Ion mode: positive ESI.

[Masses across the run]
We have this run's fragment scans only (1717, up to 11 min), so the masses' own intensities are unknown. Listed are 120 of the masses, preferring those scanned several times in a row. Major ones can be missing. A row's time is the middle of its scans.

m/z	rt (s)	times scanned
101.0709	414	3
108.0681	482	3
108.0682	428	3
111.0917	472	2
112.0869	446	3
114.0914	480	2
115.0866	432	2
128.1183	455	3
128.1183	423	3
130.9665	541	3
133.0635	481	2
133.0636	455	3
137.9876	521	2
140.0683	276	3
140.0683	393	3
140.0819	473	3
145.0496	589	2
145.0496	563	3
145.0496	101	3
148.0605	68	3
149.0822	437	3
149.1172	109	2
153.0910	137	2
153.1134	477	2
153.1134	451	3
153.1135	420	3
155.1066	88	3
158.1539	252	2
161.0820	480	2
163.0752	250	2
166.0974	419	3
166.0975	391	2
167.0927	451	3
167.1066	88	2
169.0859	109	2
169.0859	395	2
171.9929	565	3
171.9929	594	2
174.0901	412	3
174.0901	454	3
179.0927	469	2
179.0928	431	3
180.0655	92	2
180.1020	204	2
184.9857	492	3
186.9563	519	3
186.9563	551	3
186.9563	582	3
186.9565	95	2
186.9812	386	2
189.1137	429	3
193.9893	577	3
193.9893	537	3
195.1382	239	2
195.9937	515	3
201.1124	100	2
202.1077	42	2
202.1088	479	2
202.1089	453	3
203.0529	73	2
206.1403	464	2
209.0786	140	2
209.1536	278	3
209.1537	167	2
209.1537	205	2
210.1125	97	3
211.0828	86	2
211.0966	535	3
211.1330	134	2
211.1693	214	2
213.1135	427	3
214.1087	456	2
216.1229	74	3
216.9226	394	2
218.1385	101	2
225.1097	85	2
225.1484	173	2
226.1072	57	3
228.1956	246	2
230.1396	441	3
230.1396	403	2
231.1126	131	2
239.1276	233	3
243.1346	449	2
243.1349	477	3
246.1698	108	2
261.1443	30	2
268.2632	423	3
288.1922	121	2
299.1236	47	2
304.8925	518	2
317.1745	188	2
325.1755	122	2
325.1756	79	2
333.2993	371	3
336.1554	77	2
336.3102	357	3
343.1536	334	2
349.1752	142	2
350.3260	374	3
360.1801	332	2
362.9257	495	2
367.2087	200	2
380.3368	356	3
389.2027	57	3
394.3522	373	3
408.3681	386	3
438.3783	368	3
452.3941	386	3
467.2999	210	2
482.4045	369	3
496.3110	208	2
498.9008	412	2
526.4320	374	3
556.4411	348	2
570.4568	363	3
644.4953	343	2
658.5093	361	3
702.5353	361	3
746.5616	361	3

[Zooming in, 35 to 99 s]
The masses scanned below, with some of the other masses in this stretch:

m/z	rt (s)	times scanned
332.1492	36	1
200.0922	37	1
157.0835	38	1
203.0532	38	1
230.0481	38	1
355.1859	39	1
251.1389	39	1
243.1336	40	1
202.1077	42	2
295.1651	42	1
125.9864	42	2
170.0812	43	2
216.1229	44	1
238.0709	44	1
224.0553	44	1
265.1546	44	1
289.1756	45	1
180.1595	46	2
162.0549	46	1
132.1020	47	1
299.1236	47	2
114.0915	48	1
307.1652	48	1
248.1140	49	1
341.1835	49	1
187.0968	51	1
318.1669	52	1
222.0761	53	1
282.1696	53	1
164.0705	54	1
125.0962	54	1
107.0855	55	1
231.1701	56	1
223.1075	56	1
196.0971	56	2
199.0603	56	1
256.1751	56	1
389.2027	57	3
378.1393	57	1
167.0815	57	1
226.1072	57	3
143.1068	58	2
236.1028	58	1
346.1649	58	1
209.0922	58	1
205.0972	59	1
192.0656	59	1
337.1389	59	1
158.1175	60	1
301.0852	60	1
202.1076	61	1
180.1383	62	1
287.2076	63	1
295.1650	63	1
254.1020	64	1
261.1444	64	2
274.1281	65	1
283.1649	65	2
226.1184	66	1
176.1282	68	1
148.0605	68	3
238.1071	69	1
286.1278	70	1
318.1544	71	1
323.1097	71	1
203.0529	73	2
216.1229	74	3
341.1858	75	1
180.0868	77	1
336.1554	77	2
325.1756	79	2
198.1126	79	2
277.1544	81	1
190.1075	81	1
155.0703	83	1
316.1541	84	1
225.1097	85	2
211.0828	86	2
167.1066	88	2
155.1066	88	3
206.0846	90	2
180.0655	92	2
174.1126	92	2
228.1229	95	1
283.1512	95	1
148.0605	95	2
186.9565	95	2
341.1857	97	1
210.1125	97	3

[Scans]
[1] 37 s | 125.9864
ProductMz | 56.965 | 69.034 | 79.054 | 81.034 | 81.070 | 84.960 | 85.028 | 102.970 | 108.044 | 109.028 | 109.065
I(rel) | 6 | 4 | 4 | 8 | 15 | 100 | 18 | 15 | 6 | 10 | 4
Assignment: Reads as calcium adduct ion (CaC3H4NO2+).

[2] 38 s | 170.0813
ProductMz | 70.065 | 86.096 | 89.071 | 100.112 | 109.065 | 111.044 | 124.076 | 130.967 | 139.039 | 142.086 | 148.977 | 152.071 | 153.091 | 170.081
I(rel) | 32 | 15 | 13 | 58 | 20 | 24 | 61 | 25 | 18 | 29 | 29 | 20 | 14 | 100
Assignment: Ion formula C8H12NO3+; adduct and structure open. This scan alone may not settle the call.
Annotated peaks: m/z 70.065 C4H8N+; m/z 86.096 C5H12N+ (C3O3 lost); m/z 109.065 C7H9O+ (CH3NO2 lost); m/z 111.044 C6H7O2+ (C2H5NO lost); m/z 124.076 C7H10NO+ (CH2O2 lost); m/z 139.039 C7H7O3+ (CH5N lost); m/z 142.086 C7H12NO2+ (CO lost); m/z 152.071 C8H10NO2+ (H2O lost); m/z 170.081 C8H12NO3+ (precursor)

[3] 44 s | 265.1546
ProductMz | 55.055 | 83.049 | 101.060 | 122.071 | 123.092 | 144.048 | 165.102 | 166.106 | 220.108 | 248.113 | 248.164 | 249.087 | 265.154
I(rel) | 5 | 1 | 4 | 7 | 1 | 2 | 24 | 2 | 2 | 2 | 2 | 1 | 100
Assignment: Ion formula C14H21N2O3+; adduct and structure open.
Annotated peaks: m/z 55.055 C4H7+; m/z 83.049 C5H7O+; m/z 101.060 C5H9O2+; m/z 123.092 C7H11N2+; m/z 165.102 C9H13N2O+; m/z 265.154 C14H21N2O3+ (precursor)

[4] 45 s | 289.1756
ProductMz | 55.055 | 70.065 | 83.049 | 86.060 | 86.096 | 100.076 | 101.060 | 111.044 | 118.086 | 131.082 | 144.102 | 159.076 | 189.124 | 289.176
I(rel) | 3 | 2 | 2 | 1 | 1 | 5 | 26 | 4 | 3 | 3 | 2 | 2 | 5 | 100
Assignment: Ion formula C13H25N2O5+; adduct and structure open.
Annotated peaks: m/z 55.055 C4H7+; m/z 70.065 C4H8N+; m/z 83.049 C5H7O+; m/z 86.060 C4H8NO+; m/z 86.096 C5H12N+; m/z 100.076 C5H10NO+; m/z 101.060 C5H9O2+; m/z 111.044 C6H7O2+; m/z 118.086 C5H12NO2+; m/z 131.082 C5H11N2O2+; m/z 144.102 C7H14NO2+; m/z 159.076 C6H11N2O3+; m/z 189.124 C8H17N2O3+; m/z 289.176 C13H25N2O5+ (precursor)

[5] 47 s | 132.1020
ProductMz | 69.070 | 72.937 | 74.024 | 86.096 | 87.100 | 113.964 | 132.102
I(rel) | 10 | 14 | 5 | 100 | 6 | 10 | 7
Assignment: Ion C6H14NO2+, likely [M+H]+ of C6H13NO2; structure open. Class: Carboxylic acids and derivatives.
Ranked candidates for C6H13NO2 [M+H]+: Leucine, CC(C)CC(N)C(=O)O 23%; Isoleucine, CCC(C)C(N)C(=O)O 12%; Norleucine, CCCCC(N)C(=O)O 5%; none of these 60%
Annotated peaks: m/z 69.070 C5H9+ (CH5NO2 lost); m/z 74.024 C2H4NO2+ (C4H10 lost); m/z 86.096 C5H12N+ (CH2O2 lost); m/z 132.102 C6H14NO2+ (precursor)

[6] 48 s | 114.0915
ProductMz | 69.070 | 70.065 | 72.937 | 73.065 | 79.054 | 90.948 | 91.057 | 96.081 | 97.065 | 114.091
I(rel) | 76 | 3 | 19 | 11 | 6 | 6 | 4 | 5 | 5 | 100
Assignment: Ion formula C6H12NO+; adduct and structure open.
Annotated peaks: m/z 69.070 C5H9+ (CH3NO lost); m/z 70.065 C4H8N+ (C2H4O lost); m/z 73.065 C4H9O+ (C2H3N lost); m/z 79.054 C6H7+ (H2O + NH3 lost); m/z 96.081 C6H10N+ (H2O lost); m/z 97.065 C6H9O+ (NH3 lost); m/z 114.091 C6H12NO+ (precursor)

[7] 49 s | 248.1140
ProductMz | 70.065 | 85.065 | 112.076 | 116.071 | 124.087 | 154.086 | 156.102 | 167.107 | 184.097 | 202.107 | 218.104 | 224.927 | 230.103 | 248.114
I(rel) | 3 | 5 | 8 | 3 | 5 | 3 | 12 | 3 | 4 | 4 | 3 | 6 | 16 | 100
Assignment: Ion C11H14N5O2+, likely [M+H]+ of C11H13N5O2; structure open.
Annotated peaks: m/z 70.065 C4H8N+; m/z 85.065 C5H9O+; m/z 112.076 C6H10NO+; m/z 116.071 C5H10NO2+; m/z 124.087 C6H10N3+; m/z 154.086 C8H12NO2+ (C3H2N4 lost); m/z 218.104 C10H12N5O+ (CH2O lost); m/z 230.103 C11H12N5O+ (H2O lost); m/z 248.114 C11H14N5O2+ (precursor)

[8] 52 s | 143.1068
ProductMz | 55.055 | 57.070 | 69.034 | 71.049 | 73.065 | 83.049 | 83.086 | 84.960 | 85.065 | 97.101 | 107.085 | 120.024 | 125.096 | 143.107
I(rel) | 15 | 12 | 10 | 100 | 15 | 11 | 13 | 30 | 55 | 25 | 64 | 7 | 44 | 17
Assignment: Ion formula C8H15O2+; adduct and structure open.
Annotated peaks: m/z 55.055 C4H7+ (C4H8O2 lost); m/z 57.070 C4H9+ (C4H6O2 lost); m/z 69.034 C4H5O+ (C4H10O lost); m/z 71.049 C4H7O+ (C4H8O lost); m/z 73.065 C4H9O+ (C4H6O lost); m/z 83.049 C5H7O+ (C3H8O lost); m/z 83.086 C6H11+ (C2H4O2 lost); m/z 85.065 C5H9O+ (C3H6O lost); m/z 97.101 C7H13+ (CH2O2 lost); m/z 107.085 C8H11+ (2 H2O lost); m/z 125.096 C8H13O+ (H2O lost); m/z 143.107 C8H15O2+ (precursor)

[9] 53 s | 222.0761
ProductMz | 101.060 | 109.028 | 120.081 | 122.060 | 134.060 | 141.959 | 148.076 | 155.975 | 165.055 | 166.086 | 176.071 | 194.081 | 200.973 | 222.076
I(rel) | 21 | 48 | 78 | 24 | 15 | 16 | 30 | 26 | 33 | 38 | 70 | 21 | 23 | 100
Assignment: Ion formula C11H12NO4+; adduct and structure open.
Annotated peaks: m/z 101.060 C5H9O2+; m/z 109.028 C6H5O2+; m/z 120.081 C8H10N+; m/z 122.060 C7H8NO+; m/z 134.060 C8H8NO+ (C3H4O3 lost); m/z 148.076 C9H10NO+ (C2H2O3 lost); m/z 165.055 C9H9O3+ (C2H3NO lost); m/z 166.086 C9H12NO2+ (C2O2 lost); m/z 176.071 C10H10NO2+ (CH2O2 lost); m/z 194.081 C10H12NO3+ (CO lost); m/z 222.076 C11H12NO4+ (precursor)

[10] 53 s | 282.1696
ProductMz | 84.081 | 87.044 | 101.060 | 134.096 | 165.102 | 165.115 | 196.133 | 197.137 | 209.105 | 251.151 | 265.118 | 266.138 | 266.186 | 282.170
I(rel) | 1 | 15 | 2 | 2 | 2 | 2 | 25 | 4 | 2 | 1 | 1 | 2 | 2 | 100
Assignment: Ion formula C15H24NO4+; adduct and structure open.
Annotated peaks: m/z 84.081 C5H10N+; m/z 87.044 C4H7O2+; m/z 101.060 C5H9O2+; m/z 134.096 C9H12N+; m/z 196.133 C11H18NO2+ (C4H6O2 lost); m/z 266.138 C14H20NO4+ (CH4 lost); m/z 282.170 C15H24NO4+ (precursor)

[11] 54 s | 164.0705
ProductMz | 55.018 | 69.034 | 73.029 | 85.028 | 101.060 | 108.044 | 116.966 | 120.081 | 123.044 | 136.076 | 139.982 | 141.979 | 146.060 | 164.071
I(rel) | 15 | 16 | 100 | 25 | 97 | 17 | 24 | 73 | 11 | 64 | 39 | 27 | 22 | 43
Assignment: Ion formula C9H10NO2+; adduct and structure open.
Annotated peaks: m/z 55.018 C3H3O+; m/z 69.034 C4H5O+ (C5H5NO lost); m/z 73.029 C3H5O2+ (C6H5N lost); m/z 85.028 C4H5O2+ (C5H5N lost); m/z 108.044 C6H6NO+ (C3H4O lost); m/z 120.081 C8H10N+ (CO2 lost); m/z 123.044 C7H7O2+ (C2H3N lost); m/z 136.076 C8H10NO+ (CO lost); m/z 146.060 C9H8NO+ (H2O lost); m/z 164.071 C9H10NO2+ (precursor)

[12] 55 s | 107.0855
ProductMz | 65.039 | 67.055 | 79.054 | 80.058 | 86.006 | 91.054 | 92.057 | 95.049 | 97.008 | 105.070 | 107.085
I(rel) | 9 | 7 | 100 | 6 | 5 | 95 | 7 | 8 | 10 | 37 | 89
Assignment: Ion formula C8H11+; adduct and structure open.
Annotated peaks: m/z 65.039 C5H5+ (C3H6 lost); m/z 67.055 C5H7+ (C3H4 lost); m/z 79.054 C6H7+ (C2H4 lost); m/z 91.054 C7H7+ (CH4 lost); m/z 107.085 C8H11+ (precursor)

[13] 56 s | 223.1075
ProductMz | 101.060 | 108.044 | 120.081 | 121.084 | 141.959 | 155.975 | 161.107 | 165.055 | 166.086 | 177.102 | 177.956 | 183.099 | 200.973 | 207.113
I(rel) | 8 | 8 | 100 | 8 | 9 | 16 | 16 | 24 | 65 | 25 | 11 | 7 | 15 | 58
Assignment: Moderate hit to Glycyl-L-phenylalanine, O=C(CN)NC(Cc1ccccc1)C(=O)O; C11H14N2O3 as [M+H]+. The formula is firmer than the structure.
Annotated peaks: m/z 101.060 C5H9O2+; m/z 108.044 C6H6NO+; m/z 120.081 C8H10N+; m/z 165.055 C9H9O3+ (C2H6N2 lost); m/z 166.086 C9H12NO2+ (C2H3NO lost); m/z 177.102 C10H13N2O+ (CH2O2 lost)

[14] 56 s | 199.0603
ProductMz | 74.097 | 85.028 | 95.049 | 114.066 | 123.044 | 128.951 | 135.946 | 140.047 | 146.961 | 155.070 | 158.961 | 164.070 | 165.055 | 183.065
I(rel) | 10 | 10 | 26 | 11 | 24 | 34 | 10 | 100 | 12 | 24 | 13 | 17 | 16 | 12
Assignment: Ion C9H11O5+, likely [M+H]+ of C9H10O5; structure open.
Ranked candidates for C9H10O5 [M+H]+: Syringic acid, COc1cc(C(=O)O)cc(OC)c1O 15%; 3-Hydroxy-4,5-dimethoxybenzoic acid, COc1cc(C(=O)O)cc(O)c1OC 10%; none of these 75%
Annotated peaks: m/z 85.028 C4H5O2+; m/z 95.049 C6H7O+; m/z 123.044 C7H7O2+ (C2H4O3 lost); m/z 140.047 C7H8O3+•; m/z 155.070 C8H11O3+ (CO2 lost)

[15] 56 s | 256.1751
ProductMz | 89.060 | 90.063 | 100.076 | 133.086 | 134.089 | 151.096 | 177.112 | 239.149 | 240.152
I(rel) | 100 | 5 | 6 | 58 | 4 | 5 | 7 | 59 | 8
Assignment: pentaethylene glycol, OCCOCCOCCOCCOCCO; C10H22O6, [M+NH4]+. No standard was run.
Ranked candidates for C10H22O6 [M+NH4]+: pentaethylene glycol, OCCOCCOCCOCCOCCO 90%; none of these 10%
Annotated peaks: m/z 89.060 C4H9O2+; m/z 133.086 C6H13O3+; m/z 151.096 C6H15O4+; m/z 177.112 C8H17O4+; m/z 239.149 C10H23O6+ (NH3 lost)

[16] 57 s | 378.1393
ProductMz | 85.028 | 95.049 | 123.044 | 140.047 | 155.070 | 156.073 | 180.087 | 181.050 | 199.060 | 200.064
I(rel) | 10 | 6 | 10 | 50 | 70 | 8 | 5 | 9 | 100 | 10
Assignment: [M+NH4]+ of C15H20O10: Glucosyringic acid, COc1cc(C(=O)O)cc(OC)c1OC1OC(CO)C(O)C(O)C1O, or an isomer much like it. Class: Tannins.
Ranked candidates for C15H20O10 [M+NH4]+: Glucosyringic acid, COc1cc(C(=O)O)cc(OC)c1OC1OC(CO)C(O)C(O)C1O 40%; Benzoic acid + 1O, 2MeO, O-Hex, COc1cc(C(=O)OC2OC(CO)C(O)C(O)C2O)cc(OC)c1O 12%; none of these 48%
Annotated peaks: m/z 85.028 C4H5O2+; m/z 95.049 C6H7O+; m/z 123.044 C7H7O2+; m/z 140.047 C7H8O3+•; m/z 155.070 C8H11O3+; m/z 180.087 C6H14NO5+; m/z 181.050 C9H9O4+; m/z 199.060 C9H11O5+

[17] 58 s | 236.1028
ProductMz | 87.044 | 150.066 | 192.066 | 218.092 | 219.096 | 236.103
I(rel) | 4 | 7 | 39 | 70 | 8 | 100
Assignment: Ion C11H14N3O3+, likely [M+H]+ of C11H13N3O3; structure open. Class: Carboxylic acids and derivatives.
Ranked candidates for C11H13N3O3 [M+H]+: 4-[(2-oxo-1,3-dihydrobenzimidazol-5-yl)amino]butanoic acid, O=C(O)CCCNc1ccc2[nH]c(=O)[nH]c2c1 49%; none of these 51%
Annotated peaks: m/z 87.044 C4H7O2+; m/z 150.066 C7H8N3O+ (C4H6O2 lost); m/z 192.066 C10H10NO3+ (CH4N2 lost); m/z 218.092 C11H12N3O2+ (H2O lost); m/z 236.103 C11H14N3O3+ (precursor)

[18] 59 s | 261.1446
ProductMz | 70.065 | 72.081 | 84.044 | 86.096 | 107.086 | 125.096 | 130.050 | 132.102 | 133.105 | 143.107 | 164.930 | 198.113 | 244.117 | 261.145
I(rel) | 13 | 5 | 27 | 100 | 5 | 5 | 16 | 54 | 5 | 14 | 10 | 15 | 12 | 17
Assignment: C11H20N2O5, [M+H]+: gamma-Glutamylleucine or an isomer (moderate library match). CC(C)CC(N=C(O)CCC(N)C(=O)O)C(=O)O.
Annotated peaks: m/z 84.044 C4H6NO+; m/z 86.096 C5H12N+; m/z 130.050 C5H8NO3+; m/z 132.102 C6H14NO2+; m/z 198.113 C10H16NO3+ (CH5NO2 lost); m/z 244.117 C11H18NO5+ (NH3 lost); m/z 261.145 C11H21N2O5+ (precursor)

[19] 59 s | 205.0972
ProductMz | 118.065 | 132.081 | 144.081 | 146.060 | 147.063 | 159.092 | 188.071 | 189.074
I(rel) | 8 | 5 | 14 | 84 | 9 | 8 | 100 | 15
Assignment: [M+H]+, C11H12N2O2, NC(Cc1c[nH]c2ccccc12)C(=O)O, Tryptophan [level 2] Could also be O=C(O)CNCc1c[nH]c2ccccc12. Class: Organoheterocyclic compounds / Indoles and derivatives.
Annotated peaks: m/z 118.065 C8H8N+ (C3H5NO2 lost); m/z 132.081 C9H10N+ (C2H3NO2 lost); m/z 144.081 C10H10N+ (CH3NO2 lost); m/z 146.060 C9H8NO+ (C2H5NO lost); m/z 159.092 C10H11N2+ (CH2O2 lost); m/z 188.071 C11H10NO2+ (NH3 lost)

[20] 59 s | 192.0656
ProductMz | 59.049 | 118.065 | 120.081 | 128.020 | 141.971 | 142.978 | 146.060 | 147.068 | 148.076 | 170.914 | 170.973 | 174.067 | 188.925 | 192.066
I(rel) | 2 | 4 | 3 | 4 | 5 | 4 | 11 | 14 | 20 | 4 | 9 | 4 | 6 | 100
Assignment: Ion formula C10H10NO3+; adduct and structure open. Possibly formed in the source.
Annotated peaks: m/z 118.065 C8H8N+ (C2H2O3 lost); m/z 120.081 C8H10N+ (C2O3 lost); m/z 146.060 C9H8NO+ (CH2O2 lost); m/z 147.068 C9H9NO+•; m/z 148.076 C9H10NO+ (CO2 lost); m/z 192.066 C10H10NO3+ (precursor)

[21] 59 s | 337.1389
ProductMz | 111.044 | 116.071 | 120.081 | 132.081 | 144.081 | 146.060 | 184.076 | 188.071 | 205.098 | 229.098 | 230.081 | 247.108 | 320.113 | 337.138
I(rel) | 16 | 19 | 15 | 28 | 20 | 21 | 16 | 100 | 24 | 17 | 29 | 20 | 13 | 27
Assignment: Ion C16H21N2O6+, likely [M+H]+ of C16H20N2O6; structure open.
Ranked candidates for C16H20N2O6 [M+H]+: NC(Cc1cn(C2OC(CO)C(O)C2O)c2ccccc12)C(=O)O (in silico) 19%; NC(Cc1c(C2OCC(O)C(O)C2O)[nH]c2ccccc12)C(=O)O 4%; NC(Cc1cn(C2OCC(O)C(O)C2O)c2ccccc12)C(=O)O 3%; none of these 74%
Annotated peaks: m/z 111.044 C6H7O2+; m/z 116.071 C5H10NO2+; m/z 120.081 C8H10N+; m/z 132.081 C9H10N+; m/z 144.081 C10H10N+; m/z 146.060 C9H8NO+; m/z 184.076 C12H10NO+; m/z 188.071 C11H10NO2+; m/z 205.098 C11H13N2O2+; m/z 229.098 C13H13N2O2+; m/z 230.081 C13H12NO3+; m/z 247.108 C13H15N2O3+ (C3H6O3 lost); m/z 320.113 C16H18NO6+ (NH3 lost); m/z 337.138 C16H21N2O6+ (precursor)

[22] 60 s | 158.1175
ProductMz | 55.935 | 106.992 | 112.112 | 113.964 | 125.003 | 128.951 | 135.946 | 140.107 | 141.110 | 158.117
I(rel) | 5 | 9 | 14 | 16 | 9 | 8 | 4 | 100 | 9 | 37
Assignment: Ion formula C8H16NO2+; adduct and structure open.
Annotated peaks: m/z 112.112 C7H14N+ (CH2O2 lost); m/z 140.107 C8H14NO+ (H2O lost); m/z 158.117 C8H16NO2+ (precursor)

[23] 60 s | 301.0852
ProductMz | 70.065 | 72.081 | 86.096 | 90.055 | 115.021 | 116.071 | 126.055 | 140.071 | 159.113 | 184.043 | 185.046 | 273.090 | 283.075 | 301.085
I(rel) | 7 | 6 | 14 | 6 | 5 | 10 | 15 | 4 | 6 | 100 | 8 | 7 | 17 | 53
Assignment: Ion C12H17N2O5S+, likely [M+H]+ of C12H16N2O5S; structure open.
Annotated peaks: m/z 70.065 C4H8N+; m/z 72.081 C4H10N+; m/z 86.096 C5H12N+; m/z 90.055 C3H8NO2+; m/z 115.021 C5H7OS+; m/z 116.071 C5H10NO2+; m/z 126.055 C6H8NO2+; m/z 140.071 C7H10NO2+; m/z 184.043 C8H10NO2S+; m/z 273.090 C11H17N2O4S+ (CO lost); m/z 283.075 C12H15N2O4S+ (H2O lost); m/z 301.085 C12H17N2O5S+ (precursor)

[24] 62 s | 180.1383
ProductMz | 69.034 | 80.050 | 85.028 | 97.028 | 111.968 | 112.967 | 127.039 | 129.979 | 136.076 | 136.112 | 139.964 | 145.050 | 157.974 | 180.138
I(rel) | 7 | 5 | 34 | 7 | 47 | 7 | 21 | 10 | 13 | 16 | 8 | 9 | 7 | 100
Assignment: Small ions: 136.112 C9H14N+, 136.076 C8H10NO+, 80.050 C5H6N+, 69.034 C4H5O+. Possible markers: 136.076 (tyrosine immonium).

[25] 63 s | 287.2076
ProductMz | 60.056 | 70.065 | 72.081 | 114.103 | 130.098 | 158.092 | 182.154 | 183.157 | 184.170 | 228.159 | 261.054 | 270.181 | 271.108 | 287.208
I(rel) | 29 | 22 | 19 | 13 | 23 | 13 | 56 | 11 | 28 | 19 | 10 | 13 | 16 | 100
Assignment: Ion C13H27N4O3+, likely [M+H]+ of C13H26N4O3; structure open. Class: Carboxylic acids and derivatives.
Annotated peaks: m/z 70.065 C4H8N+; m/z 72.081 C4H10N+; m/z 114.103 C5H12N3+; m/z 130.098 C5H12N3O+; m/z 158.092 C6H12N3O2+; m/z 182.154 C11H20NO+; m/z 184.170 C11H22NO+; m/z 228.159 C12H22NO3+ (CH5N3 lost); m/z 270.181 C13H24N3O3+ (NH3 lost); m/z 287.208 C13H27N4O3+ (precursor)

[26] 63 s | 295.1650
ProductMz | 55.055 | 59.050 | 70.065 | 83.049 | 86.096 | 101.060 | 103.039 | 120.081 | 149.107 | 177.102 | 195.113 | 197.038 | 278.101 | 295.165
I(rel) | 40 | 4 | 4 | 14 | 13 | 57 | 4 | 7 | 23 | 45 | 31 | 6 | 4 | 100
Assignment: Ion formula C15H23N2O4+; adduct and structure open.
Annotated peaks: m/z 55.055 C4H7+; m/z 59.050 C3H7O+; m/z 70.065 C4H8N+; m/z 83.049 C5H7O+; m/z 86.096 C5H12N+; m/z 101.060 C5H9O2+; m/z 103.039 C4H7O3+; m/z 120.081 C8H10N+; m/z 149.107 C9H13N2+; m/z 177.102 C10H13N2O+; m/z 195.113 C10H15N2O2+; m/z 295.165 C15H23N2O4+ (precursor)

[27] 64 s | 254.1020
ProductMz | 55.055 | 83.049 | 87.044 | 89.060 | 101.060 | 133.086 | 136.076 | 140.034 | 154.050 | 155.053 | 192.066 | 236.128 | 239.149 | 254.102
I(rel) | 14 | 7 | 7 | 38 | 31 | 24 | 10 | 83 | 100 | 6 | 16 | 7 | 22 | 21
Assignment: Ion C12H16NO5+, likely [M+H]+ of C12H15NO5; structure open.
Annotated peaks: m/z 55.055 C4H7+; m/z 83.049 C5H7O+; m/z 87.044 C4H7O2+; m/z 89.060 C4H9O2+; m/z 101.060 C5H9O2+; m/z 133.086 C6H13O3+; m/z 136.076 C8H10NO+; m/z 140.034 C6H6NO3+; m/z 154.050 C7H8NO3+; m/z 192.066 C10H10NO3+ (C2H6O2 lost); m/z 254.102 C12H16NO5+ (precursor)

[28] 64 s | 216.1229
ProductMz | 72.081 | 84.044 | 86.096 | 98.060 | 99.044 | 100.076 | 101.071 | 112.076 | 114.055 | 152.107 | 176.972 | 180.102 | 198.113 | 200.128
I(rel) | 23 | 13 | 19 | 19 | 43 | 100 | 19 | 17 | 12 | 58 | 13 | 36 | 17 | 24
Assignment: Ion C10H18NO4+, likely [M+H]+ of C10H17NO4; structure open.
Ranked candidates for C10H17NO4 [M+H]+: 3-methyl-2-(4-oxopentanoylamino)butanoic acid, CC(=O)CCC(=O)NC(C(=O)O)C(C)C 44%; none of these 56%
Annotated peaks: m/z 72.081 C4H10N+; m/z 84.044 C4H6NO+; m/z 86.096 C5H12N+; m/z 98.060 C5H8NO+; m/z 99.044 C5H7O2+; m/z 100.076 C5H10NO+; m/z 112.076 C6H10NO+; m/z 114.055 C5H8NO2+; m/z 152.107 C9H14NO+ (CH2O2 + H2O lost); m/z 180.102 C10H14NO2+ (2 H2O lost); m/z 198.113 C10H16NO3+ (H2O lost)

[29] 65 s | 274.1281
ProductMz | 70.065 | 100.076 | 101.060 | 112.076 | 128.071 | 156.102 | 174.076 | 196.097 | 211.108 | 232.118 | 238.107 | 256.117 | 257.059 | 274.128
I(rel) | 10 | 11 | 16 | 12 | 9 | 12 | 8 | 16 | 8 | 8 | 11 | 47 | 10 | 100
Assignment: Ion formula C12H20NO6+; adduct and structure open.
Annotated peaks: m/z 70.065 C4H8N+; m/z 100.076 C5H10NO+; m/z 101.060 C5H9O2+; m/z 112.076 C6H10NO+; m/z 128.071 C6H10NO2+; m/z 156.102 C8H14NO2+; m/z 174.076 C7H12NO4+; m/z 196.097 C10H14NO3+ (C2H6O3 lost); m/z 232.118 C10H18NO5+ (C2H2O lost); m/z 238.107 C12H16NO4+ (2 H2O lost); m/z 256.117 C12H18NO5+ (H2O lost); m/z 274.128 C12H20NO6+ (precursor)

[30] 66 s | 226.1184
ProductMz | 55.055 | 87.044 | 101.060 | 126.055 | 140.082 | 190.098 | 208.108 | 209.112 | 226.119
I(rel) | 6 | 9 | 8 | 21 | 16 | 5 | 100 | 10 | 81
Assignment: Ion C10H16N3O3+, likely [M+H]+ of C10H15N3O3; structure open.
Ranked candidates for C10H15N3O3 [M+H]+: O=C(O)CCCn1nc2n(c1=O)CCCC2 7%; 4-[(4-methoxy-6-methylpyrimidin-2-yl)amino]butanoic acid, COc1cc(C)nc(NCCCC(=O)O)n1 7%; none of these 86%
Annotated peaks: m/z 55.055 C4H7+; m/z 87.044 C4H7O2+; m/z 101.060 C5H9O2+; m/z 126.055 C6H8NO2+; m/z 140.082 C6H10N3O+ (C4H6O2 lost); m/z 190.098 C10H12N3O+ (2 H2O lost); m/z 208.108 C10H14N3O2+ (H2O lost); m/z 226.119 C10H16N3O3+ (precursor)

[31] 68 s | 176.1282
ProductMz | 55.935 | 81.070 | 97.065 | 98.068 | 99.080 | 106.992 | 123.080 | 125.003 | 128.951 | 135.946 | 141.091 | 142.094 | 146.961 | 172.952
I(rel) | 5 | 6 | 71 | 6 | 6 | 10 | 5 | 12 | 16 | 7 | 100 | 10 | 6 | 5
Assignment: Ion C8H18NO3+, likely [M+NH4]+ of C8H14O3; structure open.
Ranked candidates for C8H14O3 [M+NH4]+: 5-ethyl-5-[(1R)-1-hydroxyethyl]oxolan-2-one, CCC1(C(C)O)CCC(=O)O1 5%; 4-ethyl-5-oxohexanoic acid, CCC(CCC(=O)O)C(C)=O 5%; 6-(1-hydroxyethyl)-5-methyloxan-2-one, CC(O)C1OC(=O)CCC1C 4%; none of these 86%
Annotated peaks: m/z 81.070 C6H9+; m/z 97.065 C6H9O+; m/z 99.080 C6H11O+ (C2H7NO2 lost); m/z 123.080 C8H11O+ (2 H2O + NH3 lost); m/z 141.091 C8H13O2+ (H2O + NH3 lost)

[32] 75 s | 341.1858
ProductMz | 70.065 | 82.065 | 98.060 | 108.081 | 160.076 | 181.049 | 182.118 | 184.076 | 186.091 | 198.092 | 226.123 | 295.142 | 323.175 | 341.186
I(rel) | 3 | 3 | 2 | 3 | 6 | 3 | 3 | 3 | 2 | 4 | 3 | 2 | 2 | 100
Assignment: C20H25N2O3+ fits the precursor's mass; [M+H]+ of C20H24N2O3. Structure not assigned.
Annotated peaks: m/z 70.065 C4H8N+; m/z 82.065 C5H8N+; m/z 98.060 C5H8NO+; m/z 108.081 C7H10N+; m/z 160.076 C10H10NO+; m/z 182.118 C10H16NO2+; m/z 184.076 C12H10NO+; m/z 186.091 C12H12NO+; m/z 198.092 C13H12NO+; m/z 226.123 C15H16NO+; m/z 323.175 C20H23N2O2+ (H2O lost); m/z 341.186 C20H25N2O3+ (precursor)

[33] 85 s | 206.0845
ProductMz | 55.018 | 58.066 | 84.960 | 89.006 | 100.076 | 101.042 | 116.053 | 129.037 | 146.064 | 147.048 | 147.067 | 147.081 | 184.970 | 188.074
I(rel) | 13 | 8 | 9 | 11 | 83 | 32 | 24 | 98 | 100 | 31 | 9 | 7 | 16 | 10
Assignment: Ion formula C8H16NO3S+; adduct and structure open. Class: Carboxylic acids and derivatives.
Annotated peaks: m/z 55.018 C3H3O+; m/z 58.066 C3H8N+; m/z 89.006 C3H5OS+; m/z 100.076 C5H10NO+; m/z 101.042 C5H9S+; m/z 116.053 C5H10NS+ (C3H6O3 lost); m/z 129.037 C6H9OS+ (C2H7NO2 lost); m/z 146.064 C6H12NOS+ (C2H4O2 lost); m/z 147.048 C6H11O2S+ (C2H5NO lost); m/z 188.074 C8H14NO2S+ (H2O lost)

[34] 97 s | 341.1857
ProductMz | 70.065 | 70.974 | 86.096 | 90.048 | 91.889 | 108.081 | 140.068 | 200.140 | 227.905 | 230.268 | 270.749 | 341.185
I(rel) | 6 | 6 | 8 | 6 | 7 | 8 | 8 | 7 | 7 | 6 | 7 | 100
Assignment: Best ion formula, uncertain: C20H25N2O3+.

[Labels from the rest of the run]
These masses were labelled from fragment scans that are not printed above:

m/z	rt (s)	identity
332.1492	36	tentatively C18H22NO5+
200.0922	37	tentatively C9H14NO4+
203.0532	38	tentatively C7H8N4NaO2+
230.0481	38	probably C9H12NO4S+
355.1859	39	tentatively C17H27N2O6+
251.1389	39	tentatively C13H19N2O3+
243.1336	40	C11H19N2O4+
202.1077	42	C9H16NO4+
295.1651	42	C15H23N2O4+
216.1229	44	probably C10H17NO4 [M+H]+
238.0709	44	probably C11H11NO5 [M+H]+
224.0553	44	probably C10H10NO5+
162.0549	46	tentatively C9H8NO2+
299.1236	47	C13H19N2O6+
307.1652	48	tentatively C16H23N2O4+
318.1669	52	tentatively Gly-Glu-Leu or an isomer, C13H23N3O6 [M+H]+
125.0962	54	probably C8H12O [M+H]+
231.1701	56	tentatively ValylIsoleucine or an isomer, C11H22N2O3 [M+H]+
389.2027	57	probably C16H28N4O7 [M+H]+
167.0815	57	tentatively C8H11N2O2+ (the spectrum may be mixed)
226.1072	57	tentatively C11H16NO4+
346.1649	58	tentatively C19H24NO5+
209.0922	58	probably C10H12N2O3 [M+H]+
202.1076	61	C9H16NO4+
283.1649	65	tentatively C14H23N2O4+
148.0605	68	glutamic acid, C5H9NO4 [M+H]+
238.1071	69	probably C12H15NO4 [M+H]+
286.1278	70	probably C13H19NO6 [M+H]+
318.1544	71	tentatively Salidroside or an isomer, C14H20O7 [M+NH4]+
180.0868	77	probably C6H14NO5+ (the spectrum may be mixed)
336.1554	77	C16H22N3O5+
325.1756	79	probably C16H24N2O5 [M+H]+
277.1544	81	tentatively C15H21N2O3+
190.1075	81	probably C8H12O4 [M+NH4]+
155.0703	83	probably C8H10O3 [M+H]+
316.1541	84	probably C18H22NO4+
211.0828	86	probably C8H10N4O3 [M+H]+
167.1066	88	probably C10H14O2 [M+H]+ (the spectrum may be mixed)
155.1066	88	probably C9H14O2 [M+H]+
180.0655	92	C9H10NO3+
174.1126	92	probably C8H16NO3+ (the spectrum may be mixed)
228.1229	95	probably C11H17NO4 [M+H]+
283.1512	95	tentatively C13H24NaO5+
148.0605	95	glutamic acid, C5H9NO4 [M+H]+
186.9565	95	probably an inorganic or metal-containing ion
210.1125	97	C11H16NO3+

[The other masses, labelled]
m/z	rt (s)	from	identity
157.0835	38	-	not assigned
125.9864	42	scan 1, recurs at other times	probably a calcium adduct ion (perhaps background, or a peak's tail)
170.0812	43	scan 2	probably C8H12NO3+
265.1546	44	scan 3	C14H21N2O3+
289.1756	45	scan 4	C13H25N2O5+
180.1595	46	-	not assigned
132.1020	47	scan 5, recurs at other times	probably C6H13NO2 [M+H]+ (perhaps background, or a peak's tail)
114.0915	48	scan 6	C6H12NO+
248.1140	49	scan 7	probably C11H13N5O2 [M+H]+
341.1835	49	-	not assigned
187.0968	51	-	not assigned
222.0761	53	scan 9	C11H12NO4+
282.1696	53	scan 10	C15H24NO4+
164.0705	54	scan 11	C9H10NO2+
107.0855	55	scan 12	C8H11+
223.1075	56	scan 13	tentatively Glycyl-L-phenylalanine or an isomer, C11H14N2O3 [M+H]+
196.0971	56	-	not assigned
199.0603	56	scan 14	probably C9H10O5 [M+H]+
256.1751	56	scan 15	pentaethylene glycol, C10H22O6 [M+NH4]+, usually a lab contaminant
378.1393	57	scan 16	Glucosyringic acid or an isomer, C15H20O10 [M+NH4]+
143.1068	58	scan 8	C8H15O2+
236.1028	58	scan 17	probably C11H13N3O3 [M+H]+
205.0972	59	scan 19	putatively Tryptophan or an isomer, C11H12N2O2 [M+H]+
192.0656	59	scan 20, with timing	probably [M+H-NH3]+ of the molecule that gives 209.0922 (C10H12N2O3)
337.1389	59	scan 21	probably C16H20N2O6 [M+H]+
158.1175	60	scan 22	C8H16NO2+
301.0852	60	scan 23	probably C12H16N2O5S [M+H]+
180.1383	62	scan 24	not assigned
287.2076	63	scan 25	probably C13H26N4O3 [M+H]+
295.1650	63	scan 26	C15H23N2O4+
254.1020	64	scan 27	probably C12H15NO5 [M+H]+
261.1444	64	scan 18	tentatively gamma-Glutamylleucine or an isomer, C11H20N2O5 [M+H]+
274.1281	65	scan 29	C12H20NO6+
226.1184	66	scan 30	probably C10H15N3O3 [M+H]+
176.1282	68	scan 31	probably C8H14O3 [M+NH4]+
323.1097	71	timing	probably [M+Na]+ of the molecule that gives 318.1544 (tentatively Salidroside or an isomer)
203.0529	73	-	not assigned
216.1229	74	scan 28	probably C10H17NO4 [M+H]+
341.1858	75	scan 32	probably C20H24N2O3 [M+H]+
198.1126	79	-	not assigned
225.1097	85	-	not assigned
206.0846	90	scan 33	C8H16NO3S+
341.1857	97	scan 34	tentatively C20H25N2O3+

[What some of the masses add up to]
- At 58 s, 2 masses probably come from one molecule, C10H12N2O3: 209.0922 [M+H]+ and 192.0656 [M+H-NH3]+.
- At 71 s, 2 masses probably come from one molecule, tentatively Salidroside or an isomer (C14H20O7): 318.1544 [M+NH4]+ and 323.1097 [M+Na]+.